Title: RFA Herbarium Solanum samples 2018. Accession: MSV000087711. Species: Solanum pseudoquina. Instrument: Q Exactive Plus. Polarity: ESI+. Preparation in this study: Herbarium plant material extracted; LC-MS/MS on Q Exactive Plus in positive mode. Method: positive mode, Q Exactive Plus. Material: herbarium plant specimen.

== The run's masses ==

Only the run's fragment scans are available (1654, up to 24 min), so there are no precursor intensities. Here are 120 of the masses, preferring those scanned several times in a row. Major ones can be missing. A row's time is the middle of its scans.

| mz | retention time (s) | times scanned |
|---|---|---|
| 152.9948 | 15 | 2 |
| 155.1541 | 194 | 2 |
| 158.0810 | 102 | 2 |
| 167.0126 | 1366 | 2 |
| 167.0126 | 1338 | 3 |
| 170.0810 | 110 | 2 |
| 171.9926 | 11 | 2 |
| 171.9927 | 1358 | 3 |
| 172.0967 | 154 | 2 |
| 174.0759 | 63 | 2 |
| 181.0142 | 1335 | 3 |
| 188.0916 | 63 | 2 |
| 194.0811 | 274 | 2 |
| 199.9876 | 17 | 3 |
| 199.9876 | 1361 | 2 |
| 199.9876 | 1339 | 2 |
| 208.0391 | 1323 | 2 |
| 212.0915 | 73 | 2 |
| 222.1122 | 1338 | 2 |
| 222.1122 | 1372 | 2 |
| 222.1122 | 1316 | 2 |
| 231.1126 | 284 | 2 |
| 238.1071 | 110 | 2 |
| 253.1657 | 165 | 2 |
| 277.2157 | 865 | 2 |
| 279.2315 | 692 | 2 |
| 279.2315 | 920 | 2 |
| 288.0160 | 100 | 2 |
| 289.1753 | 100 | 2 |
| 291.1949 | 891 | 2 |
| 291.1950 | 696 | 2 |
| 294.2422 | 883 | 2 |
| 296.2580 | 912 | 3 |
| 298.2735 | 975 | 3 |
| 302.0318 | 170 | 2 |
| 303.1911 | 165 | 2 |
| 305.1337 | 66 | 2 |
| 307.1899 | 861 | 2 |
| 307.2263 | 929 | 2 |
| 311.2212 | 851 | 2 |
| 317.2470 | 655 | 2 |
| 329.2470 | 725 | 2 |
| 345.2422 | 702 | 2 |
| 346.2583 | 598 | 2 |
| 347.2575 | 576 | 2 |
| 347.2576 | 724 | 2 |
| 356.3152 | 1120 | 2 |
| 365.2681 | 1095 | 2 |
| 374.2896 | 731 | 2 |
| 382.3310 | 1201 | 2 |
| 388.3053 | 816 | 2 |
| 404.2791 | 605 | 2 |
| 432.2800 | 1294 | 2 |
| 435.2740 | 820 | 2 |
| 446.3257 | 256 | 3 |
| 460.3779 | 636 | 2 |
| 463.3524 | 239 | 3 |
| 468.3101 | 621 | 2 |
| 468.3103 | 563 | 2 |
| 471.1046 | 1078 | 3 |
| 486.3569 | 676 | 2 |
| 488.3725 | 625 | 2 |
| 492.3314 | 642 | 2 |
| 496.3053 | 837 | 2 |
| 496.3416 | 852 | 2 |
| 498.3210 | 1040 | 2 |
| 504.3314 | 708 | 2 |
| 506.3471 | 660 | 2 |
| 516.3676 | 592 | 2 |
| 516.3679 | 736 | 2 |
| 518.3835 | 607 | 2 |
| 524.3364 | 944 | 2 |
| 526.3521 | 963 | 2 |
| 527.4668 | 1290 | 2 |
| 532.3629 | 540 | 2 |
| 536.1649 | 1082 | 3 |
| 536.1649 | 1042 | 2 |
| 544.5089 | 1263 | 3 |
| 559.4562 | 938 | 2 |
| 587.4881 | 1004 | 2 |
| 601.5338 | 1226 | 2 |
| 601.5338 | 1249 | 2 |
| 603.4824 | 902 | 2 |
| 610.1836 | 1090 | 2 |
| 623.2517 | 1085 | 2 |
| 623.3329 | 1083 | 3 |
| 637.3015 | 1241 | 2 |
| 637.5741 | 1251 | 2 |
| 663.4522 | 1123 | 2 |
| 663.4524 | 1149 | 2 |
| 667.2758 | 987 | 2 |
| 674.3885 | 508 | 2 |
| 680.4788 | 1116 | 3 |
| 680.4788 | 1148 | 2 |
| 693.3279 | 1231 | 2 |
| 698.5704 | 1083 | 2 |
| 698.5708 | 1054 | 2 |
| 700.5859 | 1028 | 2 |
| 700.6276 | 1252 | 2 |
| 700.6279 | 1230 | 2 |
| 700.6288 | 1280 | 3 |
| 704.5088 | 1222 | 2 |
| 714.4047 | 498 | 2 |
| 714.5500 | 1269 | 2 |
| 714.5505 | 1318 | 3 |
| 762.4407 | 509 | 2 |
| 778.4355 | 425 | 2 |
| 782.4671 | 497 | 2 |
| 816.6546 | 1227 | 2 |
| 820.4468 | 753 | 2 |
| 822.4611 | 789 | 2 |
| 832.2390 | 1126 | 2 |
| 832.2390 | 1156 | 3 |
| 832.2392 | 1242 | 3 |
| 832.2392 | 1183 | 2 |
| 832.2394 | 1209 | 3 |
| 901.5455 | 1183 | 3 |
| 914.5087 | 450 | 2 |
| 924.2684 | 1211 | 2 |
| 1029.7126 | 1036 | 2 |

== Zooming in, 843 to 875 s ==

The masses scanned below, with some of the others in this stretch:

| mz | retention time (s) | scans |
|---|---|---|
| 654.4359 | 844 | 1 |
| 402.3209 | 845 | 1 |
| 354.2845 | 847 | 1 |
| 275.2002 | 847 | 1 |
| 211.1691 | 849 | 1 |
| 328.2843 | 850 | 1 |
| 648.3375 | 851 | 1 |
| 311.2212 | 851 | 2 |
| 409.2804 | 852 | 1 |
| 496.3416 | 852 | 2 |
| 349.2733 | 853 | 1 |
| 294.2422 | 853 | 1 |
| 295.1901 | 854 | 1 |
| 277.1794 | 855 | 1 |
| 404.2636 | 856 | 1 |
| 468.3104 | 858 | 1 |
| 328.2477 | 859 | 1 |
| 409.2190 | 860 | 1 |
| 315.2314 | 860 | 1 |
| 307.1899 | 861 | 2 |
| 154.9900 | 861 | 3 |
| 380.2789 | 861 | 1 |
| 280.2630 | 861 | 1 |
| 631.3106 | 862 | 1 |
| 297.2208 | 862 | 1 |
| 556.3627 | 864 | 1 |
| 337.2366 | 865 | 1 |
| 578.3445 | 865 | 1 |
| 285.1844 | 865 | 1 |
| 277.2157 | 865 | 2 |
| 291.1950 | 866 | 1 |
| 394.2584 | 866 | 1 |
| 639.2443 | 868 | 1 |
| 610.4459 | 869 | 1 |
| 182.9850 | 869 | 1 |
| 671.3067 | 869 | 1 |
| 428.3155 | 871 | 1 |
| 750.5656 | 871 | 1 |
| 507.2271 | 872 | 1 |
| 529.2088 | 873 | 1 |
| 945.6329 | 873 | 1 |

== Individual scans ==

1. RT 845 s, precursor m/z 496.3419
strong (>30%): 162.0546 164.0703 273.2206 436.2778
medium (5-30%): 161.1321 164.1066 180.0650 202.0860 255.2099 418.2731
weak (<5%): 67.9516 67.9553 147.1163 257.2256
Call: By mass alone: 164.1066 C10H14NO+, 161.1321 C12H17+.

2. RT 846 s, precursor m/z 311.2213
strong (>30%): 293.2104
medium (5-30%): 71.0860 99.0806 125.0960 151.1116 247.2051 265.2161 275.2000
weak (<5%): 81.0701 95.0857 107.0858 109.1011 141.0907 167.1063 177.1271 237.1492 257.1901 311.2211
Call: Ion C18H31O4+, likely [M+H]+ of C18H30O4; structure open.
Peak formulas, by exact mass:
311.2211: precursor
293.2104: C18H29O3+ (loss of H2O)
275.2000: C18H27O2+ (loss of 2 H2O)
265.2161: C17H29O2+ (loss of CH2O2)
247.2051: C17H27O+ (loss of CH2O2 + H2O)
151.1116: C10H15O+
125.0960: C8H13O+
99.0806: C6H11O+
71.0860: C5H11+

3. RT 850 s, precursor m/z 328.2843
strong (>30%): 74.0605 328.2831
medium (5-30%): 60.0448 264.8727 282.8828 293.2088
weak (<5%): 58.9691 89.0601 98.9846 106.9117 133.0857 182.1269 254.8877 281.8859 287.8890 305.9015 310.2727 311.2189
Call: Composition C19H38NO3+; not identified further.
Peak formulas, by exact mass:
328.2831: precursor
74.0605: C3H8NO+
60.0448: C2H6NO+

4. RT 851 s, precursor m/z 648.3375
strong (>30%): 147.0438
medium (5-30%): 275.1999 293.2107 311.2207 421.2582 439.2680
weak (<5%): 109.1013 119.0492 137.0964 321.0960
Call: Ion formula probably C34H50NO11+.
Peak formulas, by exact mass:
439.2680: C24H39O7+
421.2582: C24H37O6+
321.0960: C16H17O7+
311.2207: C18H31O4+
293.2107: C18H29O3+
275.1999: C18H27O2+
147.0438: C9H7O2+
109.1013: C8H13+

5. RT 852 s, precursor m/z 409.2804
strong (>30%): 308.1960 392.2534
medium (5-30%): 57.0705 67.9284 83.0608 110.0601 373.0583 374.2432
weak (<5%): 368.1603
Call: Ion formula probably C21H37N4O4+.
Peak formulas, by exact mass:
392.2534: C21H34N3O4+ (loss of NH3)
374.2432: C21H32N3O3+ (loss of H2O + NH3)
308.1960: C16H26N3O3+
110.0601: C6H8NO+
83.0608: C4H7N2+
57.0705: C4H9+
Ranked candidates for C21H33N3O4 [M+NH4]+:
CC(C)(C)C(=O)Nc1cc(NC(=O)C(C)(C)C)c(O)c(NC(=O)C(C)(C)C)c1 (in silico) 17%
none of these 83%

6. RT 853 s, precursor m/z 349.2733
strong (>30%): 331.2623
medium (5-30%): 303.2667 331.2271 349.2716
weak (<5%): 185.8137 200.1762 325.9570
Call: [M+H]+ of C22H36O3; a weak lead is Anacardic acid, CCCCCCCCCCCCCCCc1cccc(O)c1C(=O)O or something close to it.
Peak formulas, by exact mass:
349.2716: precursor
331.2623: C22H35O2+ (loss of H2O)

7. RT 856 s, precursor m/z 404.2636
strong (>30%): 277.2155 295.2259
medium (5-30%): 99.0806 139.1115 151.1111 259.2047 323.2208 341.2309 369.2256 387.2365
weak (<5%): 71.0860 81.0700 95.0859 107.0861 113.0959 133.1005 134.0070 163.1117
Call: Ion C20H38NO7+, likely [M+NH4]+ of C20H34O7; structure open.
Peak formulas, by exact mass:
387.2365: C20H35O7+ (loss of NH3)
341.2309: C19H33O5+ (loss of CH5NO2)
323.2208: C19H31O4+
295.2259: C18H31O3+
277.2155: C18H29O2+
259.2047: C18H27O+
151.1111: C10H15O+
139.1115: C9H15O+
99.0806: C6H11O+

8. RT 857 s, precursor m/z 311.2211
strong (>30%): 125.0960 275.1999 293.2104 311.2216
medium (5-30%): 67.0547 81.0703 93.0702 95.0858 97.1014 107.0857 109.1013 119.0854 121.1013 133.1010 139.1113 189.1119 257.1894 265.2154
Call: Composition C18H31O4+; not identified further. Class: Fatty Acyls.
Peak formulas, by exact mass:
311.2216: precursor
293.2104: C18H29O3+ (loss of H2O)
275.1999: C18H27O2+ (loss of 2 H2O)
265.2154: C17H29O2+ (loss of CH2O2)
257.1894: C18H25O+ (loss of 3 H2O)
189.1119: C9H17O4+
139.1113: C9H15O+
133.1010: C10H13+
125.0960: C8H13O+
121.1013: C9H13+
119.0854: C9H11+
109.1013: C8H13+
107.0857: C8H11+
97.1014: C7H13+
95.0858: C7H11+
93.0702: C7H9+
81.0703: C6H9+
67.0547: C5H7+

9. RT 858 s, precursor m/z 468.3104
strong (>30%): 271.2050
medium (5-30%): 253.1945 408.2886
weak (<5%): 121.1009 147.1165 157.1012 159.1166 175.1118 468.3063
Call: Ion C29H42NO4+, likely [M+H]+ of C29H41NO4; structure open. Class: Steroids and steroid derivatives.
Peak formulas, by exact mass:
468.3063: precursor
408.2886: C27H38NO2+ (loss of C2H4O2)
271.2050: C19H27O+
253.1945: C19H25+
Ranked candidates for C29H41NO4 [M+H]+:
CC(=O)OC1CCC2(C)C(C1)C(=O)CC1C2CCC2(C)C(C(C)c3ncc(C)cc3O)CCC12 19%
CC(=O)OC1CC2C3CC=C4CC(O)CCC4(C)C3CCC2(C)C1C(C)c1ncc(C)cc1O (in silico) 3%
none of these 78%

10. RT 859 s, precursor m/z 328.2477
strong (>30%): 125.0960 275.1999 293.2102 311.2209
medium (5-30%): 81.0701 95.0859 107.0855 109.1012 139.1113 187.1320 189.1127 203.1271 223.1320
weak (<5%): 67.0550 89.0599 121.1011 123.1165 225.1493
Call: Composition C18H34NO4+; not identified further.
Peak formulas, by exact mass:
311.2209: C18H31O4+ (loss of NH3)
293.2102: C18H29O3+ (loss of H2O + NH3)
275.1999: C18H27O2+ (loss of 2 H2O + NH3)
203.1271: C10H19O4+
189.1127: C9H17O4+
187.1320: C10H19O3+
139.1113: C9H15O+
125.0960: C8H13O+
121.1011: C9H13+
109.1012: C8H13+
107.0855: C8H11+
95.0859: C7H11+
81.0701: C6H9+
67.0550: C5H7+

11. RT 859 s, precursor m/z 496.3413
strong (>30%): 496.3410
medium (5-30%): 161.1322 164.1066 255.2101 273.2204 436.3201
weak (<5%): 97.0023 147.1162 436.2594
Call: Ion C31H46NO4+, likely [M+H]+ of C31H45NO4; structure open. Class: Steroids and steroid derivatives.
Peak formulas, by exact mass:
496.3410: precursor
436.3201: C29H42NO2+ (loss of C2H4O2)
273.2204: C19H29O+
255.2101: C19H27+
164.1066: C10H14NO+
161.1322: C12H17+
147.1162: C11H15+

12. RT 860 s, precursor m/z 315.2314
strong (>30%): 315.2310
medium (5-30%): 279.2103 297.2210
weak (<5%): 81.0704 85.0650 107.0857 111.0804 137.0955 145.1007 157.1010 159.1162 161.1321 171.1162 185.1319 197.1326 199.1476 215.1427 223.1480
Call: Ion C21H31O2+, likely [M+H]+ of C21H30O2; structure open. Class: Steroids and steroid derivatives.
Peak formulas, by exact mass:
315.2310: precursor
297.2210: C21H29O+ (loss of H2O)
279.2103: C21H27+ (loss of 2 H2O)
215.1427: C15H19O+
199.1476: C15H19+
197.1326: C15H17+
185.1319: C14H17+
171.1162: C13H15+
161.1321: C12H17+
159.1162: C12H15+
157.1010: C12H13+
145.1007: C11H13+
137.0955: C9H13O+
111.0804: C7H11O+
107.0857: C8H11+
85.0650: C5H9O+
81.0704: C6H9+
Ranked candidates for C21H30O2 [M+H]+:
7-Dehydropregnenolone, CC(=O)C1CCC2C3=CC=C4CC(O)CCC4(C)C3CCC12C 28%
none of these 72%

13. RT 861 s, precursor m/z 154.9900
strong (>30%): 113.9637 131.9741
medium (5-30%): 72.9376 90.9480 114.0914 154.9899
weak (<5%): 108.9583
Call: Reads as inorganic or metal-containing ion.

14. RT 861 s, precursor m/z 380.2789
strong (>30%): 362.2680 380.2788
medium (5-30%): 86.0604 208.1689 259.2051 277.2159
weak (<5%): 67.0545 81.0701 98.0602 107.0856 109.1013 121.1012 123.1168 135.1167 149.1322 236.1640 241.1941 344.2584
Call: Ion C22H38NO4+, likely [M+H]+ of C22H37NO4; structure open.
Peak formulas, by exact mass:
380.2788: precursor
362.2680: C22H36NO3+ (loss of H2O)
277.2159: C18H29O2+
259.2051: C18H27O+
208.1689: C13H22NO+
86.0604: C4H8NO+
81.0701: C6H9+

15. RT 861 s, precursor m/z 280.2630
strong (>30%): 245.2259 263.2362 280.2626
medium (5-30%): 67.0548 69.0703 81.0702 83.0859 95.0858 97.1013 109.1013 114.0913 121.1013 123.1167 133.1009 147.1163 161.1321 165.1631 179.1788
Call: Composition C18H34NO+; not identified further.
Peak formulas, by exact mass:
280.2626: precursor
263.2362: C18H31O+ (loss of NH3)
245.2259: C18H29+ (loss of H2O + NH3)
179.1788: C13H23+
165.1631: C12H21+
147.1163: C11H15+
133.1009: C10H13+
123.1167: C9H15+
121.1013: C9H13+
114.0913: C6H12NO+
109.1013: C8H13+
97.1013: C7H13+
95.0858: C7H11+
83.0859: C6H11+
81.0702: C6H9+
69.0703: C5H9+
67.0548: C5H7+

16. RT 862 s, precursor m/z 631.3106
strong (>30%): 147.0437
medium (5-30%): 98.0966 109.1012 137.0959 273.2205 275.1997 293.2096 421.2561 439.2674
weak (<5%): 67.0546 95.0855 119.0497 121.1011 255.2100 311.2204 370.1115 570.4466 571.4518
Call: Ion formula probably C34H47O11+.
Peak formulas, by exact mass:
439.2674: C24H39O7+
275.1997: C18H27O2+
273.2205: C19H29O+
255.2100: C19H27+
147.0437: C9H7O2+
137.0959: C9H13O+
119.0497: C8H7O+
109.1012: C8H13+
67.0546: C5H7+

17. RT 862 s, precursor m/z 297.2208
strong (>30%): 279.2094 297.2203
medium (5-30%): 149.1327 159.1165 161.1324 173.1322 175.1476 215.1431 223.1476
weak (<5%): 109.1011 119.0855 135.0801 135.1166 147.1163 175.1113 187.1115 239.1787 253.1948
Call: Elutes with scan 12, and the two masses fit one molecule, C21H30O2, as [M+H]+ there and [M+H-H2O]+ here. The ion is then C21H29O+.
Peak formulas, by exact mass:
297.2203: precursor
253.1948: C19H25+ (loss of C2H4O)
239.1787: C18H23+ (loss of C3H6O)
223.1476: C17H19+ (loss of C4H10O)
215.1431: C15H19O+ (loss of C6H10)
187.1115: C13H15O+
175.1476: C13H19+
175.1113: C12H15O+
173.1322: C13H17+
161.1324: C12H17+
159.1165: C12H15+
149.1327: C11H17+
147.1163: C11H15+
135.1166: C10H15+
135.0801: C9H11O+
119.0855: C9H11+
109.1011: C8H13+

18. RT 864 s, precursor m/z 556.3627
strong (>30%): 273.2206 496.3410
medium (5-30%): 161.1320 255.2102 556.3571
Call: Ion formula probably C33H50NO6+.
Peak formulas, by exact mass:
556.3571: precursor
496.3410: C31H46NO4+ (loss of C2H4O2)
273.2206: C19H29O+
255.2102: C19H27+
161.1320: C12H17+

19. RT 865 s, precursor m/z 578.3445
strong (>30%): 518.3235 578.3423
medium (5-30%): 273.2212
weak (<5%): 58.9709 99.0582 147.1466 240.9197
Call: Ion formula probably C33H49NNaO6+.
Peak formulas, by exact mass:
578.3423: precursor
518.3235: C31H45NNaO4+ (loss of C2H4O2)
273.2212: C19H29O+

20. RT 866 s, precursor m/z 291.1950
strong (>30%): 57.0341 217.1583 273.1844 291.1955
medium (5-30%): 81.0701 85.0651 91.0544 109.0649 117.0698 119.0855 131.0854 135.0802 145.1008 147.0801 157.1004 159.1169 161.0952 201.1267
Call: Composition C18H27O3+; not identified further.
Peak formulas, by exact mass:
291.1955: precursor
273.1844: C18H25O2+ (loss of H2O)
217.1583: C15H21O+ (loss of C3H6O2)
201.1267: C14H17O+ (loss of C4H10O2)
161.0952: C11H13O+
159.1169: C12H15+
157.1004: C12H13+
147.0801: C10H11O+
145.1008: C11H13+
135.0802: C9H11O+
131.0854: C10H11+
119.0855: C9H11+
117.0698: C9H9+
109.0649: C7H9O+
91.0544: C7H7+
85.0651: C5H9O+
81.0701: C6H9+
57.0341: C3H5O+

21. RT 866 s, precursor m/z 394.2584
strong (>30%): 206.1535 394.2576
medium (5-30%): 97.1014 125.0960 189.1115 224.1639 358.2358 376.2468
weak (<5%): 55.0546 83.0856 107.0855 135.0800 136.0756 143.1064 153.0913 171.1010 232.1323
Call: Composition C22H36NO5+; not identified further.
Peak formulas, by exact mass:
394.2576: precursor
376.2468: C22H34NO4+ (loss of H2O)
232.1323: C14H18NO2+
224.1639: C13H22NO2+
206.1535: C13H20NO+
189.1115: C9H17O4+
125.0960: C8H13O+
107.0855: C8H11+
97.1014: C7H13+
83.0856: C6H11+

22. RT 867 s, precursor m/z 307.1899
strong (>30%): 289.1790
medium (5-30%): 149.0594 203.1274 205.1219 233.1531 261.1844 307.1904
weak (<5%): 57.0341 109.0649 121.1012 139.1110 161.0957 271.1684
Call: Ion C18H27O4+, likely [M+H]+ of C18H26O4; structure open.
Peak formulas, by exact mass:
307.1904: precursor
289.1790: C18H25O3+ (loss of H2O)
271.1684: C18H23O2+ (loss of 2 H2O)
261.1844: C17H25O2+ (loss of CH2O2)
233.1531: C15H21O2+ (loss of C3H6O2)
205.1219: C13H17O2+
203.1274: C10H19O4+
149.0594: C9H9O2+
121.1012: C9H13+
109.0649: C7H9O+
Ranked candidates for C18H26O4 [M+H]+:
10-(2-ethylphenoxy)-10-oxodecanoic acid, CCc1ccccc1OC(=O)CCCCCCCCC(=O)O 19%
Cc1cc(C)c(O)c(C(=O)CCCCCCCCC(=O)O)c1 (in silico) 3%
none of these 78%

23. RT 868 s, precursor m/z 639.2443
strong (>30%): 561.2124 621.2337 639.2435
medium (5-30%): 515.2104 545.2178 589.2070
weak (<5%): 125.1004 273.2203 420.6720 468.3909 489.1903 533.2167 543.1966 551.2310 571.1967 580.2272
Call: Ion C35H35N4O8+, likely [M+H]+ of C35H34N4O8; structure open. Class: Tetrapyrroles and derivatives.
Peak formulas, by exact mass:
639.2435: precursor
621.2337: C35H33N4O7+ (loss of H2O)
589.2070: C34H29N4O6+
571.1967: C34H27N4O5+
561.2124: C33H29N4O5+ (loss of C2H6O3)

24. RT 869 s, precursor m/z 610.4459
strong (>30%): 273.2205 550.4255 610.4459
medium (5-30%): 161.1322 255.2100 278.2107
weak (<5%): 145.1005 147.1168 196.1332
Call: Ion formula probably C38H60NO5+.
Peak formulas, by exact mass:
610.4459: precursor
550.4255: C36H56NO3+ (loss of C2H4O2)
278.2107: C17H28NO2+
273.2205: C19H29O+
255.2100: C19H27+
161.1322: C12H17+
147.1168: C11H15+

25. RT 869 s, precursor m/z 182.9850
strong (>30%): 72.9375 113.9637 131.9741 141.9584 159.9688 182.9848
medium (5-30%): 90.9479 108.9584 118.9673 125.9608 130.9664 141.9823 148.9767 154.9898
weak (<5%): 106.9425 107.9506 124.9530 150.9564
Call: Reads as inorganic or metal-containing ion.

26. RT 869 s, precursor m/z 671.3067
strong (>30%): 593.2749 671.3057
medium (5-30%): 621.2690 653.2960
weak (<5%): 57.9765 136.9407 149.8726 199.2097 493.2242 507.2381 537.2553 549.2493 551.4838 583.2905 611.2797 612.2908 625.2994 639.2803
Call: Ion formula probably C37H43N4O8+.
Peak formulas, by exact mass:
671.3057: precursor
653.2960: C37H41N4O7+ (loss of H2O)
639.2803: C36H39N4O7+ (loss of CH4O)
621.2690: C36H37N4O6+
593.2749: C35H37N4O5+ (loss of C2H6O3)
583.2905: C34H39N4O5+ (loss of C3H4O3)

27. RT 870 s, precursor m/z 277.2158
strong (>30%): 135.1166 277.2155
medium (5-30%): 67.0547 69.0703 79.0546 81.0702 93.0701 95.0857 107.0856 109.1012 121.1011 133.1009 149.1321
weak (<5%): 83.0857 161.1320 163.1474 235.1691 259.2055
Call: Composition C18H29O2+; not identified further.
Peak formulas, by exact mass:
277.2155: precursor
259.2055: C18H27O+ (loss of H2O)
235.1691: C15H23O2+ (loss of C3H6)
163.1474: C12H19+
161.1320: C12H17+
149.1321: C11H17+
135.1166: C10H15+
133.1009: C10H13+
121.1011: C9H13+
109.1012: C8H13+
107.0856: C8H11+
95.0857: C7H11+
93.0701: C7H9+
83.0857: C6H11+
81.0702: C6H9+
79.0546: C6H7+
69.0703: C5H9+
67.0547: C5H7+

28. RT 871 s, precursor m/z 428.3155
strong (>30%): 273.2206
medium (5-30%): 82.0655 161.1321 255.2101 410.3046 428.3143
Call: Composition C27H42NO3+; not identified further. Class: Steroids and steroid derivatives.
Peak formulas, by exact mass:
428.3143: precursor
410.3046: C27H40NO2+ (loss of H2O)
273.2206: C19H29O+
255.2101: C19H27+
161.1321: C12H17+
82.0655: C5H8N+

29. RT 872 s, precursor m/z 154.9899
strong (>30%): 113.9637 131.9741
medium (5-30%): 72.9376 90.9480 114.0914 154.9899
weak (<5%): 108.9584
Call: Reads as inorganic or metal-containing ion.

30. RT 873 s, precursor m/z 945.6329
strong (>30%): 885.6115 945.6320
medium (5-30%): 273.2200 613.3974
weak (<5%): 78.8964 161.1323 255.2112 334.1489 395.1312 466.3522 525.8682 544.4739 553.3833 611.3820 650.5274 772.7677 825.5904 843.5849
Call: Losses from the precursor: C2H4O2 to 885.6115. By mass alone: 161.1323 C12H17+.

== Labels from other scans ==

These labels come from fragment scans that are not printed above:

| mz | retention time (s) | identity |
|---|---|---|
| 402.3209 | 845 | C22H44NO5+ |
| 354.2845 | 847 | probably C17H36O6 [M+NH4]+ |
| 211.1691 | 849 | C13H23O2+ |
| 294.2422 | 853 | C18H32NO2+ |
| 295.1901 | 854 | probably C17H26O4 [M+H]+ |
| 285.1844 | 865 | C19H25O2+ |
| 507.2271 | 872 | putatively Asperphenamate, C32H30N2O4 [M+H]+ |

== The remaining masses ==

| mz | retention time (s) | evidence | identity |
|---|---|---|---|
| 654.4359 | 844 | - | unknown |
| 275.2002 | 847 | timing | probably [M+H-2H2O]+ of the molecule that gives 311.2212 (C18H30O4) |
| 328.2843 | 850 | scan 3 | C19H38NO3+ |
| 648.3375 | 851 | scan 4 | tentatively C34H50NO11+ |
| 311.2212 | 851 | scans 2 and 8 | probably C18H30O4 [M+H]+ |
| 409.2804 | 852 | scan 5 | tentatively C21H37N4O4+ |
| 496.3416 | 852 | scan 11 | probably C31H45NO4 [M+H]+ |
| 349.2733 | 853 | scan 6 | tentatively Anacardic acid or an isomer, C22H36O3 [M+H]+ |
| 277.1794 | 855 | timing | probably [M+H-H2O]+ of the molecule that gives 295.1901 (C17H26O4) |
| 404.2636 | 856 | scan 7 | probably C20H34O7 [M+NH4]+ |
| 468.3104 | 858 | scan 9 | probably C29H41NO4 [M+H]+ |
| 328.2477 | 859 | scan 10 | C18H34NO4+ |
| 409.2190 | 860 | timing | probably [M+Na]+ of the molecule that gives 404.2636 (C20H34O7) |
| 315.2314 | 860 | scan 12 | probably C21H30O2 [M+H]+ |
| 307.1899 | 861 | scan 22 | probably C18H26O4 [M+H]+ |
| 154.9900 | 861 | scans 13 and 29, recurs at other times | probably an inorganic or metal-containing ion (perhaps background, or a peak's tail) |
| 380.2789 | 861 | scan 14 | probably C22H37NO4 [M+H]+ |
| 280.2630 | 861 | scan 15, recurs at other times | C18H34NO+ (perhaps background, or a peak's tail) |
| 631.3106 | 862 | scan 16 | tentatively C34H47O11+ |
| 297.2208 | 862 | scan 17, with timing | probably [M+H-H2O]+ of the molecule that gives 315.2314 (C21H30O2) |
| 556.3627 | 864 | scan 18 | tentatively C33H50NO6+ |
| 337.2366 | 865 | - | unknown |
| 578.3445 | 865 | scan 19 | tentatively C33H49NNaO6+ |
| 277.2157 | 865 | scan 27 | C18H29O2+ |
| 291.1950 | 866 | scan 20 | C18H27O3+ |
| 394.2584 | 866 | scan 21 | C22H36NO5+ |
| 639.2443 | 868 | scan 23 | probably C35H34N4O8 [M+H]+ |
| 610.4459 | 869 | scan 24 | tentatively C38H60NO5+ |
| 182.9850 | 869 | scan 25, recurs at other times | probably an inorganic or metal-containing ion (perhaps background, or a peak's tail) |
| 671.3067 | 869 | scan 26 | tentatively C37H43N4O8+ |
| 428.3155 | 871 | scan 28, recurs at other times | C27H42NO3+ (perhaps background, or a peak's tail) |
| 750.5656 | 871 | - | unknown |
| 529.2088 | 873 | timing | probably [M+Na]+ of the molecule that gives 507.2271 (putatively Asperphenamate) |
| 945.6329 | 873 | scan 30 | unknown |

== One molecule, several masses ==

- At 851 s, 2 masses probably come from one molecule, C18H30O4: 311.2212 [M+H]+ and 275.2002 [M+H-2H2O]+.
- At 854 s, 2 masses probably come from one molecule, C17H26O4: 295.1901 [M+H]+ and 277.1794 [M+H-H2O]+.
- At 856 s, 2 masses probably come from one molecule, C20H34O7: 404.2636 [M+NH4]+ and 409.2190 [M+Na]+.
- At 860 s, 2 masses probably come from one molecule, C21H30O2: 315.2314 [M+H]+ and 297.2208 [M+H-H2O]+.
- At 872 s, 2 masses probably come from one molecule, putatively Asperphenamate (C32H30N2O4): 507.2271 [M+H]+ and 529.2088 [M+Na]+.